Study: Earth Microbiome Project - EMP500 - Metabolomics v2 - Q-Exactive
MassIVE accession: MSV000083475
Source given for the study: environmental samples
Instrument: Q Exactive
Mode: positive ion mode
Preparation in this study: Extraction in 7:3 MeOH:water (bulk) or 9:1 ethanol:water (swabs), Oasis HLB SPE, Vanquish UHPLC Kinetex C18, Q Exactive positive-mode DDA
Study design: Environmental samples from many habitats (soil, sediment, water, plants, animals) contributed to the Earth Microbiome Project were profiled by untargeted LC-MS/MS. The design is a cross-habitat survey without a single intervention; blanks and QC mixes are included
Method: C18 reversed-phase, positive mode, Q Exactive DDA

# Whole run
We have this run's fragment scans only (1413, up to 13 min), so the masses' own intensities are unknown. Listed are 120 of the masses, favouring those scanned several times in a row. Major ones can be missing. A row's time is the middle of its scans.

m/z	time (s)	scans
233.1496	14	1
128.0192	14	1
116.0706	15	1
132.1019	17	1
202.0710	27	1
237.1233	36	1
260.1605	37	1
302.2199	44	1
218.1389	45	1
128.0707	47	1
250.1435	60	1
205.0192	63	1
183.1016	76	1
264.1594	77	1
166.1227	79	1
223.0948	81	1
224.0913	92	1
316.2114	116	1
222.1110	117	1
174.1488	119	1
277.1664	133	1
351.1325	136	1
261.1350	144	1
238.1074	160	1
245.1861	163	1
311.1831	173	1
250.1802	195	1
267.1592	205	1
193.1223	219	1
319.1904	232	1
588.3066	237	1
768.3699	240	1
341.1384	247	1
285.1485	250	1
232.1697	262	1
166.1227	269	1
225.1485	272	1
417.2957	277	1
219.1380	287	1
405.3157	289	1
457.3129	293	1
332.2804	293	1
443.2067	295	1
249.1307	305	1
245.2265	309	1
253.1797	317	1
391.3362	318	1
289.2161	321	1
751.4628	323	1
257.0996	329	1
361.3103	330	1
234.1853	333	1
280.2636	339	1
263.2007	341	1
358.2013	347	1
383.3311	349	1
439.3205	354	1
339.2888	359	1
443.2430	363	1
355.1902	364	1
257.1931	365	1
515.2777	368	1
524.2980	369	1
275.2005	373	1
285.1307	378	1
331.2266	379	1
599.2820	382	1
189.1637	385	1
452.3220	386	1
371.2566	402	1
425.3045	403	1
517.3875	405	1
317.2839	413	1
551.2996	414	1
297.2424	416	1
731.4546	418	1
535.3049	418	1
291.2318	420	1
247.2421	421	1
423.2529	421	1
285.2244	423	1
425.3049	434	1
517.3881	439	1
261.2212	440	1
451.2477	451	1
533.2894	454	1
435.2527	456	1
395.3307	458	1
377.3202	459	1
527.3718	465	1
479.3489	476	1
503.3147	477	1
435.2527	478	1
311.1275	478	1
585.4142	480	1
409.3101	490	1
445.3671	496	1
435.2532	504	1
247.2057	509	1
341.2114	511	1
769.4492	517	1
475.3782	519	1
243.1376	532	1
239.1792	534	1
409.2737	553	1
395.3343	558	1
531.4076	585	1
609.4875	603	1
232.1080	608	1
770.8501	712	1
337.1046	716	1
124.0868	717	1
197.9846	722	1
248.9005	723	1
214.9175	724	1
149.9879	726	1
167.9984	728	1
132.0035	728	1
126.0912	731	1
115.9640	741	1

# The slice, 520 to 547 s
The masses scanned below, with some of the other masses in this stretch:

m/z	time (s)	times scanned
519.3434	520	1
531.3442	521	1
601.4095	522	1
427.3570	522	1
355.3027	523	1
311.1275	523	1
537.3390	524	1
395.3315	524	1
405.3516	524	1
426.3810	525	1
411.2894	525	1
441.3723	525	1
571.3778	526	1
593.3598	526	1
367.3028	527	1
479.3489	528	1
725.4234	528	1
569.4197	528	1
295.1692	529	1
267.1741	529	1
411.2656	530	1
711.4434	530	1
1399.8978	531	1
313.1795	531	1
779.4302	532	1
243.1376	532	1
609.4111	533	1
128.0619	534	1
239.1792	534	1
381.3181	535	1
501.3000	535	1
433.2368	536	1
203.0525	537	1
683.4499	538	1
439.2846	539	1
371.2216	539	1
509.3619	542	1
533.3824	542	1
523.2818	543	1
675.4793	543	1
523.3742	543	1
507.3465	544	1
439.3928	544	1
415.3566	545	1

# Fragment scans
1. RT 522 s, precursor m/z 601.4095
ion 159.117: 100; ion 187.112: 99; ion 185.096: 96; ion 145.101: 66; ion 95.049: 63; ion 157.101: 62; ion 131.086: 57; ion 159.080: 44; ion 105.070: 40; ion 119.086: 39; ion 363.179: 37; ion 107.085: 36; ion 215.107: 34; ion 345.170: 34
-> Best ion formula, uncertain: C36H57O7+.
Peaks:
- 95.049 C6H7O+
- 105.070 C8H9+
- 107.085 C8H11+
- 119.086 C9H11+
- 131.086 C10H11+
- 157.101 C12H13+
- 159.080 C11H11O+
- 185.096 C13H13O+
- 187.112 C13H15O+
- 215.107 C14H15O2+
- 345.170 C20H25O5+
- 363.179 C20H27O6+

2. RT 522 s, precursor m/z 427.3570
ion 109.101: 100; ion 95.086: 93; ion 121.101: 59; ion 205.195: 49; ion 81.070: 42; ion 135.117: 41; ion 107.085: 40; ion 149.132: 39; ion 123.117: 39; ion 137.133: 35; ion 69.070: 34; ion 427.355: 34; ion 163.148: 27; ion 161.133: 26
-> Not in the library, but it fragments like Uvaol (CC1CCC2(CO)CCC3(C)C(=CCC4C5(C)CCC(O)C(C)(C)C5CCC43C)C2C1C) offset by -16.0313 = -CH4. Ion C29H47O2+, neutral C29H46O2. The scaffold is a hypothesis.
Peaks:
- 69.070 C5H9+
- 81.070 C6H9+
- 95.086 C7H11+
- 107.085 C8H11+
- 109.101 C8H13+
- 123.117 C9H15+
- 137.133 C10H17+
- 149.132 C11H17+
- 161.133 C12H17+
- 163.148 C12H19+
- 205.195 C15H25+
- 427.355 precursor

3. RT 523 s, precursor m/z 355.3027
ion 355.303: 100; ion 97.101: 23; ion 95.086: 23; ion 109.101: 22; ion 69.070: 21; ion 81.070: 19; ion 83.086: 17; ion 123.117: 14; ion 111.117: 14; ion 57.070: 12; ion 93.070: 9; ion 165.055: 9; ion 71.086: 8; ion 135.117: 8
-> Formula only (level 4): C22H42OS, [M+H]+.
Peaks:
- 57.070 C4H9+
- 69.070 C5H9+
- 71.086 C5H11+
- 81.070 C6H9+
- 83.086 C6H11+
- 93.070 C7H9+
- 95.086 C7H11+
- 97.101 C7H13+
- 109.101 C8H13+
- 111.117 C8H15+
- 123.117 C9H15+
- 355.303 precursor

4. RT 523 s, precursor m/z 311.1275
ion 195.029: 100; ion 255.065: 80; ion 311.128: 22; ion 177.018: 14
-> Composition C19H19O4+; not identified further. Possibly formed in the source.

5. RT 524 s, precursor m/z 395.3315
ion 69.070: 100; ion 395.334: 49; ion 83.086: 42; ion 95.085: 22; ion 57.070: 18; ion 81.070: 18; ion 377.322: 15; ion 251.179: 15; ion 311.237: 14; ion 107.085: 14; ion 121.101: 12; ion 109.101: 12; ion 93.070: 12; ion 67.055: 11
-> C28H43O+; most likely C28H42O as [M+H]+. No structure assigned. Class: Steroids and steroid derivatives.
Peaks:
- 57.070 C4H9+
- 67.055 C5H7+
- 69.070 C5H9+
- 81.070 C6H9+
- 83.086 C6H11+
- 93.070 C7H9+
- 95.085 C7H11+
- 107.085 C8H11+
- 109.101 C8H13+
- 251.179 C19H23+
- 311.237 C22H31O+ (loss of C6H12)
- 395.334 precursor
Ranked candidates:
- CC(C)C(C)C=CC(C)C1CC=C2C3=C(CCC21C)C1(C)CCC(O)CC1=CC3 as [M+H]+: 18%
- Cerevisterol, CC(C)C(C)C=CC(C)C1CCC2C3=CC(O)C4(O)CC(O)CCC4(C)C3CCC21C as [M+H-2H2O]+: 14%
- other: 68%

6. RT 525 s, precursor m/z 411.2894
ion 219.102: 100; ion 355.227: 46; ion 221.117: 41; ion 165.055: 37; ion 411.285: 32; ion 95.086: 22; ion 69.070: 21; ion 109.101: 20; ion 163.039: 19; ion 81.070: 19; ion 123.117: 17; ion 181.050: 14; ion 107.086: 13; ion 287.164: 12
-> Composition C27H39O3+; not identified further.
Peaks:
- 69.070 C5H9+
- 81.070 C6H9+
- 95.086 C7H11+
- 107.086 C8H11+
- 109.101 C8H13+
- 123.117 C9H15+
- 163.039 C9H7O3+
- 165.055 C9H9O3+
- 219.102 C13H15O3+
- 221.117 C13H17O3+
- 287.164 C18H23O3+
- 355.227 C23H31O3+ (loss of C4H8)
- 411.285 precursor

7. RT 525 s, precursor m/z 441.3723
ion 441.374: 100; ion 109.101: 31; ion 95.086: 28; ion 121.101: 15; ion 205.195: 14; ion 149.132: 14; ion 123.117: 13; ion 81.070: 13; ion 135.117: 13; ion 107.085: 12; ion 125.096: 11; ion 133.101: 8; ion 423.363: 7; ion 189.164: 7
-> C30H49O2+; most likely C30H48O2 as [M+H]+. No structure assigned. Class: Prenol lipids.
Peaks:
- 81.070 C6H9+
- 95.086 C7H11+
- 107.085 C8H11+
- 109.101 C8H13+
- 123.117 C9H15+
- 125.096 C8H13O+
- 149.132 C11H17+
- 189.164 C14H21+
- 205.195 C15H25+
- 423.363 C30H47O+ (loss of H2O)
- 441.374 precursor
Ranked candidates for C30H48O2 [M+H]+:
- allobetulone, CC1(C)CCC23CCC4(C)C(CCC5C6(C)CCC(=O)C(C)(C)C6CCC54C)C2C1OC3: 8%
- Canophyllal, CC1C(=O)CCC2C1(C)CCC1C2(C)CCC2(C)C3CC(C)(C)CCC3(C=O)CCC12C: 6%
- other: 86%

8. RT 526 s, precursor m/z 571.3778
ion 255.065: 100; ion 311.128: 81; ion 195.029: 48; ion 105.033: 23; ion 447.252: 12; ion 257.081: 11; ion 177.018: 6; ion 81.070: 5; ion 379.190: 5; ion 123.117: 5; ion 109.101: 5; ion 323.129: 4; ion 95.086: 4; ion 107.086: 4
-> Composition C38H51O4+; not identified further.
Peaks:
- 81.070 C6H9+
- 95.086 C7H11+
- 105.033 C7H5O+
- 107.086 C8H11+
- 109.101 C8H13+
- 123.117 C9H15+
- 177.018 C9H5O4+
- 255.065 C15H11O4+
- 257.081 C15H13O4+
- 311.128 C19H19O4+
- 379.190 C24H27O4+
- 447.252 C29H35O4+

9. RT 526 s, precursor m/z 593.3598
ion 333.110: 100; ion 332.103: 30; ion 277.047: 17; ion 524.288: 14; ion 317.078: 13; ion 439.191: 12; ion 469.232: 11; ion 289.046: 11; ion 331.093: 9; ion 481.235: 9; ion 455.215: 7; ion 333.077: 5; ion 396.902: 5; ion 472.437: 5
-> C38H50NaO4+; most likely C38H50O4 as [M+Na]+. No structure assigned.
Peaks:
- 277.047 C15H10NaO4+
- 289.046 C16H10NaO4+
- 317.078 C18H14NaO4+
- 331.093 C19H16NaO4+
- 332.103 C19H17NaO4+•
- 333.110 C19H18NaO4+
- 481.235 C30H34NaO4+
- 524.288 C33H41NaO4+•
Ranked candidates for C38H50O4 [M+Na]+:
- 13,14-didehydoxyisogarcinol, CC(C)=CCC1CC23CC(CC=C(C)C)C(C)(C)C(CC=C(C)C)(C(=O)C(C(=O)c4ccccc4)=C2OC1(C)C)C3=O: 6%
- CC(C)=CCCC1(C)C(CC=C(C)C)CC2(CC=C(C)C)C(=O)C(CC=C(C)C)=C(O)C1(C(=O)c1ccccc1)C2=O (in silico): 6%
- CC(C)=CCCC1(C)C(CC=C(C)C)CC2(CC=C(C)C)C(=O)C1(CC=C(C)C)C(=O)C(C(=O)c1ccccc1)=C2O: 6%
- other: 82%

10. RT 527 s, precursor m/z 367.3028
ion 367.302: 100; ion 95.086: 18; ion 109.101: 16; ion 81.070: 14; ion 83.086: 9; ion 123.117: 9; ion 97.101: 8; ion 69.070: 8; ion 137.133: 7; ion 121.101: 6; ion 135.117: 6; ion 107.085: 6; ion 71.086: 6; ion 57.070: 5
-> Fragments with one fitting formula: 137.133 C10H17+, 123.117 C9H15+, 109.101 C8H13+, 107.085 C8H11+, 97.101 C7H13+, 95.086 C7H11+, 83.086 C6H11+, 81.070 C6H9+, 71.086 C5H11+, 69.070 C5H9+, 57.070 C4H9+. Tentative formulas, best first: C23H43OS+, score 0.35.

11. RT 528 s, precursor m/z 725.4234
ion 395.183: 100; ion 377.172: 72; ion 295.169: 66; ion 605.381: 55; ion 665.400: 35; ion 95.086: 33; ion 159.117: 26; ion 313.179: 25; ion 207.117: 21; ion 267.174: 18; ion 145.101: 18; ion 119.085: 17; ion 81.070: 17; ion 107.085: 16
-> Fragments with one fitting formula: 119.085 C9H11+, 107.085 C8H11+, 95.086 C7H11+, 81.070 C6H9+. Tentative formulas, best first: C40H62NaO10+, score 0.29.

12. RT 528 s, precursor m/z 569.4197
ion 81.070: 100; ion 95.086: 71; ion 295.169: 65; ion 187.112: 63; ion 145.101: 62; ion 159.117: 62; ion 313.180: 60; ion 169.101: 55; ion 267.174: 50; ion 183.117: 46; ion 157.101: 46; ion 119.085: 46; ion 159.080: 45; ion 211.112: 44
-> Composition C36H57O5+; not identified further.
Peaks:
- 81.070 C6H9+
- 95.086 C7H11+
- 119.085 C9H11+
- 157.101 C12H13+
- 159.080 C11H11O+
- 169.101 C13H13+
- 183.117 C14H15+
- 187.112 C13H15O+
- 211.112 C15H15O+
- 267.174 C19H23O+
- 295.169 C20H23O2+
- 313.180 C20H25O3+

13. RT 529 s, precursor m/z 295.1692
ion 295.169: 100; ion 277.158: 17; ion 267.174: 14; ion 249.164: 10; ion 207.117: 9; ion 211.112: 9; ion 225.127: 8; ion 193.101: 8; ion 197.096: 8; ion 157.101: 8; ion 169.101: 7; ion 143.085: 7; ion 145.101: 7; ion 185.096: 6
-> Composition C20H23O2+; not identified further. Class: Prenol lipids.
Peaks:
- 143.085 C11H11+
- 157.101 C12H13+
- 169.101 C13H13+
- 185.096 C13H13O+
- 193.101 C15H13+
- 197.096 C14H13O+ (loss of C6H10O)
- 207.117 C16H15+ (loss of C4H8O2)
- 211.112 C15H15O+ (loss of C5H8O)
- 225.127 C16H17O+ (loss of C4H6O)
- 249.164 C19H21+ (loss of CH2O2)
- 267.174 C19H23O+ (loss of CO)
- 277.158 C20H21O+ (loss of H2O)
- 295.169 precursor

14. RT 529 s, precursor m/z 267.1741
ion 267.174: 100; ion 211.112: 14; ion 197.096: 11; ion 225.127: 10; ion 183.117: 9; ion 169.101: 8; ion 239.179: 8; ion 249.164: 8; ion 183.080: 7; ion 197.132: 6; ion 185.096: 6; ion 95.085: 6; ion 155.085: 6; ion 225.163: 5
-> Composition C19H23O+; not identified further.
Peaks:
- 95.085 C7H11+
- 155.085 C12H11+
- 169.101 C13H13+ (loss of C6H10O)
- 183.080 C13H11O+ (loss of C6H12)
- 183.117 C14H15+ (loss of C5H8O)
- 185.096 C13H13O+ (loss of C6H10)
- 197.096 C14H13O+ (loss of C5H10)
- 197.132 C15H17+ (loss of C4H6O)
- 211.112 C15H15O+ (loss of C4H8)
- 225.127 C16H17O+ (loss of C3H6)
- 225.163 C17H21+ (loss of C2H2O)
- 239.179 C18H23+ (loss of CO)
- 249.164 C19H21+ (loss of H2O)
- 267.174 precursor

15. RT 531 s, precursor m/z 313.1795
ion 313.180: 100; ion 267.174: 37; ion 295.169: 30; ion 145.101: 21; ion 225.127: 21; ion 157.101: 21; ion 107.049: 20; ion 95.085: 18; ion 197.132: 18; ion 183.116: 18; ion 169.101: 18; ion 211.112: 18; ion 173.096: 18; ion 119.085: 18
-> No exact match. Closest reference: 7-hydroxy-1,4a-dimethyl-9-oxo-7-propan-2-yl-2,3,4,4b,5,6,10,10a-octahydrophenanthrene-1-carboxylic acid, CC(C)C1(O)C=C2C(=O)CC3C(C)(C(=O)O)CCCC3(C)C2CC1 ([M+H-H2O]+ 317.2111), shifted by -4.0313 (-H4). That gives C20H25O3+. The scaffold is a hypothesis.
Peaks:
- 95.085 C7H11+
- 119.085 C9H11+
- 157.101 C12H13+
- 169.101 C13H13+
- 173.096 C12H13O+
- 183.116 C14H15+
- 197.132 C15H17+
- 211.112 C15H15O+
- 267.174 C19H23O+ (loss of CH2O2)
- 295.169 C20H23O2+ (loss of H2O)
- 313.180 precursor

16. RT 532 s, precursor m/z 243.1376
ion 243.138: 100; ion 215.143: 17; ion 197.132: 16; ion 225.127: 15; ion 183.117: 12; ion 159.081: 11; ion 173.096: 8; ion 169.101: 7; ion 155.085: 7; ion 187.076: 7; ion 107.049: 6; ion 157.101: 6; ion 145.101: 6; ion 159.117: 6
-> Composition C16H19O2+; not identified further.
Peaks:
- 107.049 C7H7O+
- 155.085 C12H11+ (loss of C4H8O2)
- 157.101 C12H13+ (loss of C4H6O2)
- 159.081 C11H11O+ (loss of C5H8O)
- 169.101 C13H13+ (loss of C3H6O2)
- 173.096 C12H13O+ (loss of C4H6O)
- 183.117 C14H15+ (loss of C2H4O2)
- 187.076 C12H11O2+ (loss of C4H8)
- 197.132 C15H17+ (loss of CH2O2)
- 215.143 C15H19O+ (loss of CO)
- 225.127 C16H17O+ (loss of H2O)
- 243.138 precursor

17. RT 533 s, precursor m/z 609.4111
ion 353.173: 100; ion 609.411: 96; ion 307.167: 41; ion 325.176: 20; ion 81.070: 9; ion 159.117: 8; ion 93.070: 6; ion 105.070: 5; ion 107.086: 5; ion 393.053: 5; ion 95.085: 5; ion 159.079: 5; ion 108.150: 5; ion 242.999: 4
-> Fragments with one fitting formula: 105.070 C8H9+, 93.070 C7H9+, 81.070 C6H9+.

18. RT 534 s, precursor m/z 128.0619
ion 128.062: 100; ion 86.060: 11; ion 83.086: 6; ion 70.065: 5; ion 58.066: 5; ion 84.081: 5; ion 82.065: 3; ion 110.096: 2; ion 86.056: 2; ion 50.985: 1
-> No annotation.

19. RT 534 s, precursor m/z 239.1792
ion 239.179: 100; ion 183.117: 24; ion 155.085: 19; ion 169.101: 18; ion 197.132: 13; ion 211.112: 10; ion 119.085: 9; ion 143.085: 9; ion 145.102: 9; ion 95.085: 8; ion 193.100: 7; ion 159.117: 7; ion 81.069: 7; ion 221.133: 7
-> Best ion formula, uncertain: C18H23+.
Peaks:
- 81.069 C6H9+
- 95.085 C7H11+
- 119.085 C9H11+
- 143.085 C11H11+ (loss of C7H12)
- 155.085 C12H11+ (loss of C6H12)
- 169.101 C13H13+ (loss of C5H10)
- 183.117 C14H15+ (loss of C4H8)
- 197.132 C15H17+ (loss of C3H6)
- 239.179 precursor

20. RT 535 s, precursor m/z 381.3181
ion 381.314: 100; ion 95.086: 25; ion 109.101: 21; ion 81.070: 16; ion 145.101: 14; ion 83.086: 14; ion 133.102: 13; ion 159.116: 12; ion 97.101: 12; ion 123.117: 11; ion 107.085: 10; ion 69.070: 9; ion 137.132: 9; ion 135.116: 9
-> Fragments with one fitting formula: 123.117 C9H15+, 109.101 C8H13+, 97.101 C7H13+, 95.086 C7H11+, 83.086 C6H11+, 81.070 C6H9+, 69.070 C5H9+.

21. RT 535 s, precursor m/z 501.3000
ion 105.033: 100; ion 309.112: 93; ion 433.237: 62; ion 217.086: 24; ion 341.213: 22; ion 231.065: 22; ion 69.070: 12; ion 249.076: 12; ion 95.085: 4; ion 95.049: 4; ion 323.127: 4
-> Composition C33H41O4+; not identified further.
Peaks:
- 69.070 C5H9+
- 95.049 C6H7O+
- 95.085 C7H11+
- 105.033 C7H5O+
- 217.086 C13H13O3+
- 231.065 C13H11O4+
- 309.112 C19H17O4+
- 323.127 C20H19O4+
- 433.237 C28H33O4+ (loss of C5H8)

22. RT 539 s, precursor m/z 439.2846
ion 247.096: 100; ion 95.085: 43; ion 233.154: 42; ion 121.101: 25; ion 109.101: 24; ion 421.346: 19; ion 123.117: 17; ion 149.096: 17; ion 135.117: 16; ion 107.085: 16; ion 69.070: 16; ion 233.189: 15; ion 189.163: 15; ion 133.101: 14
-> Best ion formula, uncertain: C28H39O4+.
Peaks:
- 69.070 C5H9+
- 95.085 C7H11+
- 107.085 C8H11+
- 109.101 C8H13+
- 123.117 C9H15+
- 149.096 C10H13O+
- 189.163 C14H21+
- 233.154 C15H21O2+
- 233.189 C16H25O+
- 247.096 C14H15O4+

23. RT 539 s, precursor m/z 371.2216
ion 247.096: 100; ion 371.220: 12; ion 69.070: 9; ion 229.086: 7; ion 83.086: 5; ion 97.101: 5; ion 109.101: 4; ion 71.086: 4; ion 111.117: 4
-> Best ion formula, uncertain: C23H31O4+.
Peaks:
- 69.070 C5H9+
- 71.086 C5H11+
- 83.086 C6H11+
- 97.101 C7H13+
- 109.101 C8H13+
- 111.117 C8H15+
- 229.086 C14H13O3+
- 247.096 C14H15O4+
- 371.220 precursor

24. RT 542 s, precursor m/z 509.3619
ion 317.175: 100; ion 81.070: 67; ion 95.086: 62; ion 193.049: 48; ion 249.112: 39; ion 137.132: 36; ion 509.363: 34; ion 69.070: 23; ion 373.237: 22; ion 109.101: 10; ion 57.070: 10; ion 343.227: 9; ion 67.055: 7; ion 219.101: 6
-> Best ion formula, uncertain: C33H49O4+.
Peaks:
- 57.070 C4H9+
- 67.055 C5H7+
- 69.070 C5H9+
- 81.070 C6H9+
- 95.086 C7H11+
- 109.101 C8H13+
- 137.132 C10H17+
- 193.049 C10H9O4+
- 219.101 C13H15O3+
- 249.112 C14H17O4+
- 317.175 C19H25O4+
- 343.227 C22H31O3+
- 373.237 C23H33O4+
- 509.363 precursor

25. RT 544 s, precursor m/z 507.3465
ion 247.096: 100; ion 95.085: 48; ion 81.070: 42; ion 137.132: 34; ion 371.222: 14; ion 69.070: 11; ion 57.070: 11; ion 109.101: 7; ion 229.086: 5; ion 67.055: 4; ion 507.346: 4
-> Best ion formula, uncertain: C33H47O4+.
Peaks:
- 57.070 C4H9+
- 67.055 C5H7+
- 69.070 C5H9+
- 81.070 C6H9+
- 95.085 C7H11+
- 109.101 C8H13+
- 137.132 C10H17+
- 229.086 C14H13O3+
- 247.096 C14H15O4+
- 371.222 C23H31O4+
- 507.346 precursor

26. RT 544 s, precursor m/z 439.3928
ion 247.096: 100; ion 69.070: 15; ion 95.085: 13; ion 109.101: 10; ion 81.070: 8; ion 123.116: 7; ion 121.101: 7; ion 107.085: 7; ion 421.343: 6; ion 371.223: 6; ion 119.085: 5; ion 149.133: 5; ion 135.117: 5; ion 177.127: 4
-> Best ion formula, uncertain: C31H51O+. This scan alone may not settle the call. Some main peaks are unassigned, so the spectrum may be mixed.

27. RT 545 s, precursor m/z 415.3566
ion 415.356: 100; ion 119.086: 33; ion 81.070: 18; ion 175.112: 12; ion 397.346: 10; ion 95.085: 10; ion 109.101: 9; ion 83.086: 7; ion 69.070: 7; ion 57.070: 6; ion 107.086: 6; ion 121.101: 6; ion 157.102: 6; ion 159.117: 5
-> Composition C28H47O2+; not identified further. Class: Steroids and steroid derivatives.
Peaks:
- 57.070 C4H9+
- 69.070 C5H9+
- 81.070 C6H9+
- 83.086 C6H11+
- 95.085 C7H11+
- 107.086 C8H11+
- 109.101 C8H13+
- 119.086 C9H11+
- 157.102 C12H13+
- 175.112 C12H15O+
- 397.346 C28H45O+ (loss of H2O)
- 415.356 precursor

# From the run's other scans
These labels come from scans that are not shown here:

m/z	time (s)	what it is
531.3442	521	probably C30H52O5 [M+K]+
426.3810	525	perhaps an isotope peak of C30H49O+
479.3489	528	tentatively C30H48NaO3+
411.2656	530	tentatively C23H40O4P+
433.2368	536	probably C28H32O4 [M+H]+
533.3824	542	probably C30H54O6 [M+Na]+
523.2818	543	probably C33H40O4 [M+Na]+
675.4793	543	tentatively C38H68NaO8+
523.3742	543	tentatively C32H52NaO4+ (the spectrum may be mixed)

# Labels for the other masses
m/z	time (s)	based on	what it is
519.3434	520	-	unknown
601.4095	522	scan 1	tentatively C36H57O7+
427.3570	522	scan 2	C29H47O2+
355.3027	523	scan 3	probably C22H42OS [M+H]+
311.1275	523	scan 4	probably C19H19O4+
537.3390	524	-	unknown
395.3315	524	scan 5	probably C28H42O [M+H]+
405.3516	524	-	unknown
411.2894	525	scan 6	C27H39O3+
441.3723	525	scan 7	probably C30H48O2 [M+H]+
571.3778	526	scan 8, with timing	probably [M+H]+ of the molecule that gives 593.3598 (C38H50O4)
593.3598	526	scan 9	probably C38H50O4 [M+Na]+
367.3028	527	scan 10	unknown
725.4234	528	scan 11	unknown
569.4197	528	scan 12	C36H57O5+
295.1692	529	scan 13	C20H23O2+
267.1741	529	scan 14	C19H23O+
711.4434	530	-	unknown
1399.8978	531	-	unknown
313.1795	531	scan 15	C20H25O3+
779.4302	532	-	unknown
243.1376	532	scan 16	C16H19O2+
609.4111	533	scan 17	unknown
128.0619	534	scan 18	unknown
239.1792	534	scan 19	tentatively C18H23+
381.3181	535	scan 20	unknown
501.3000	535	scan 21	C33H41O4+
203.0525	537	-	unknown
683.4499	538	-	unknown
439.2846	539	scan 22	tentatively C28H39O4+
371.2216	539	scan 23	tentatively C23H31O4+
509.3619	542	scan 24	tentatively C33H49O4+
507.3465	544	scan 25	tentatively C33H47O4+
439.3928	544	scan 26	tentatively C31H51O+ (the spectrum may be mixed)
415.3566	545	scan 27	C28H47O2+

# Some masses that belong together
- At 526 s, 2 masses probably come from one molecule, C38H50O4: 593.3598 [M+Na]+ and 571.3778 [M+H]+.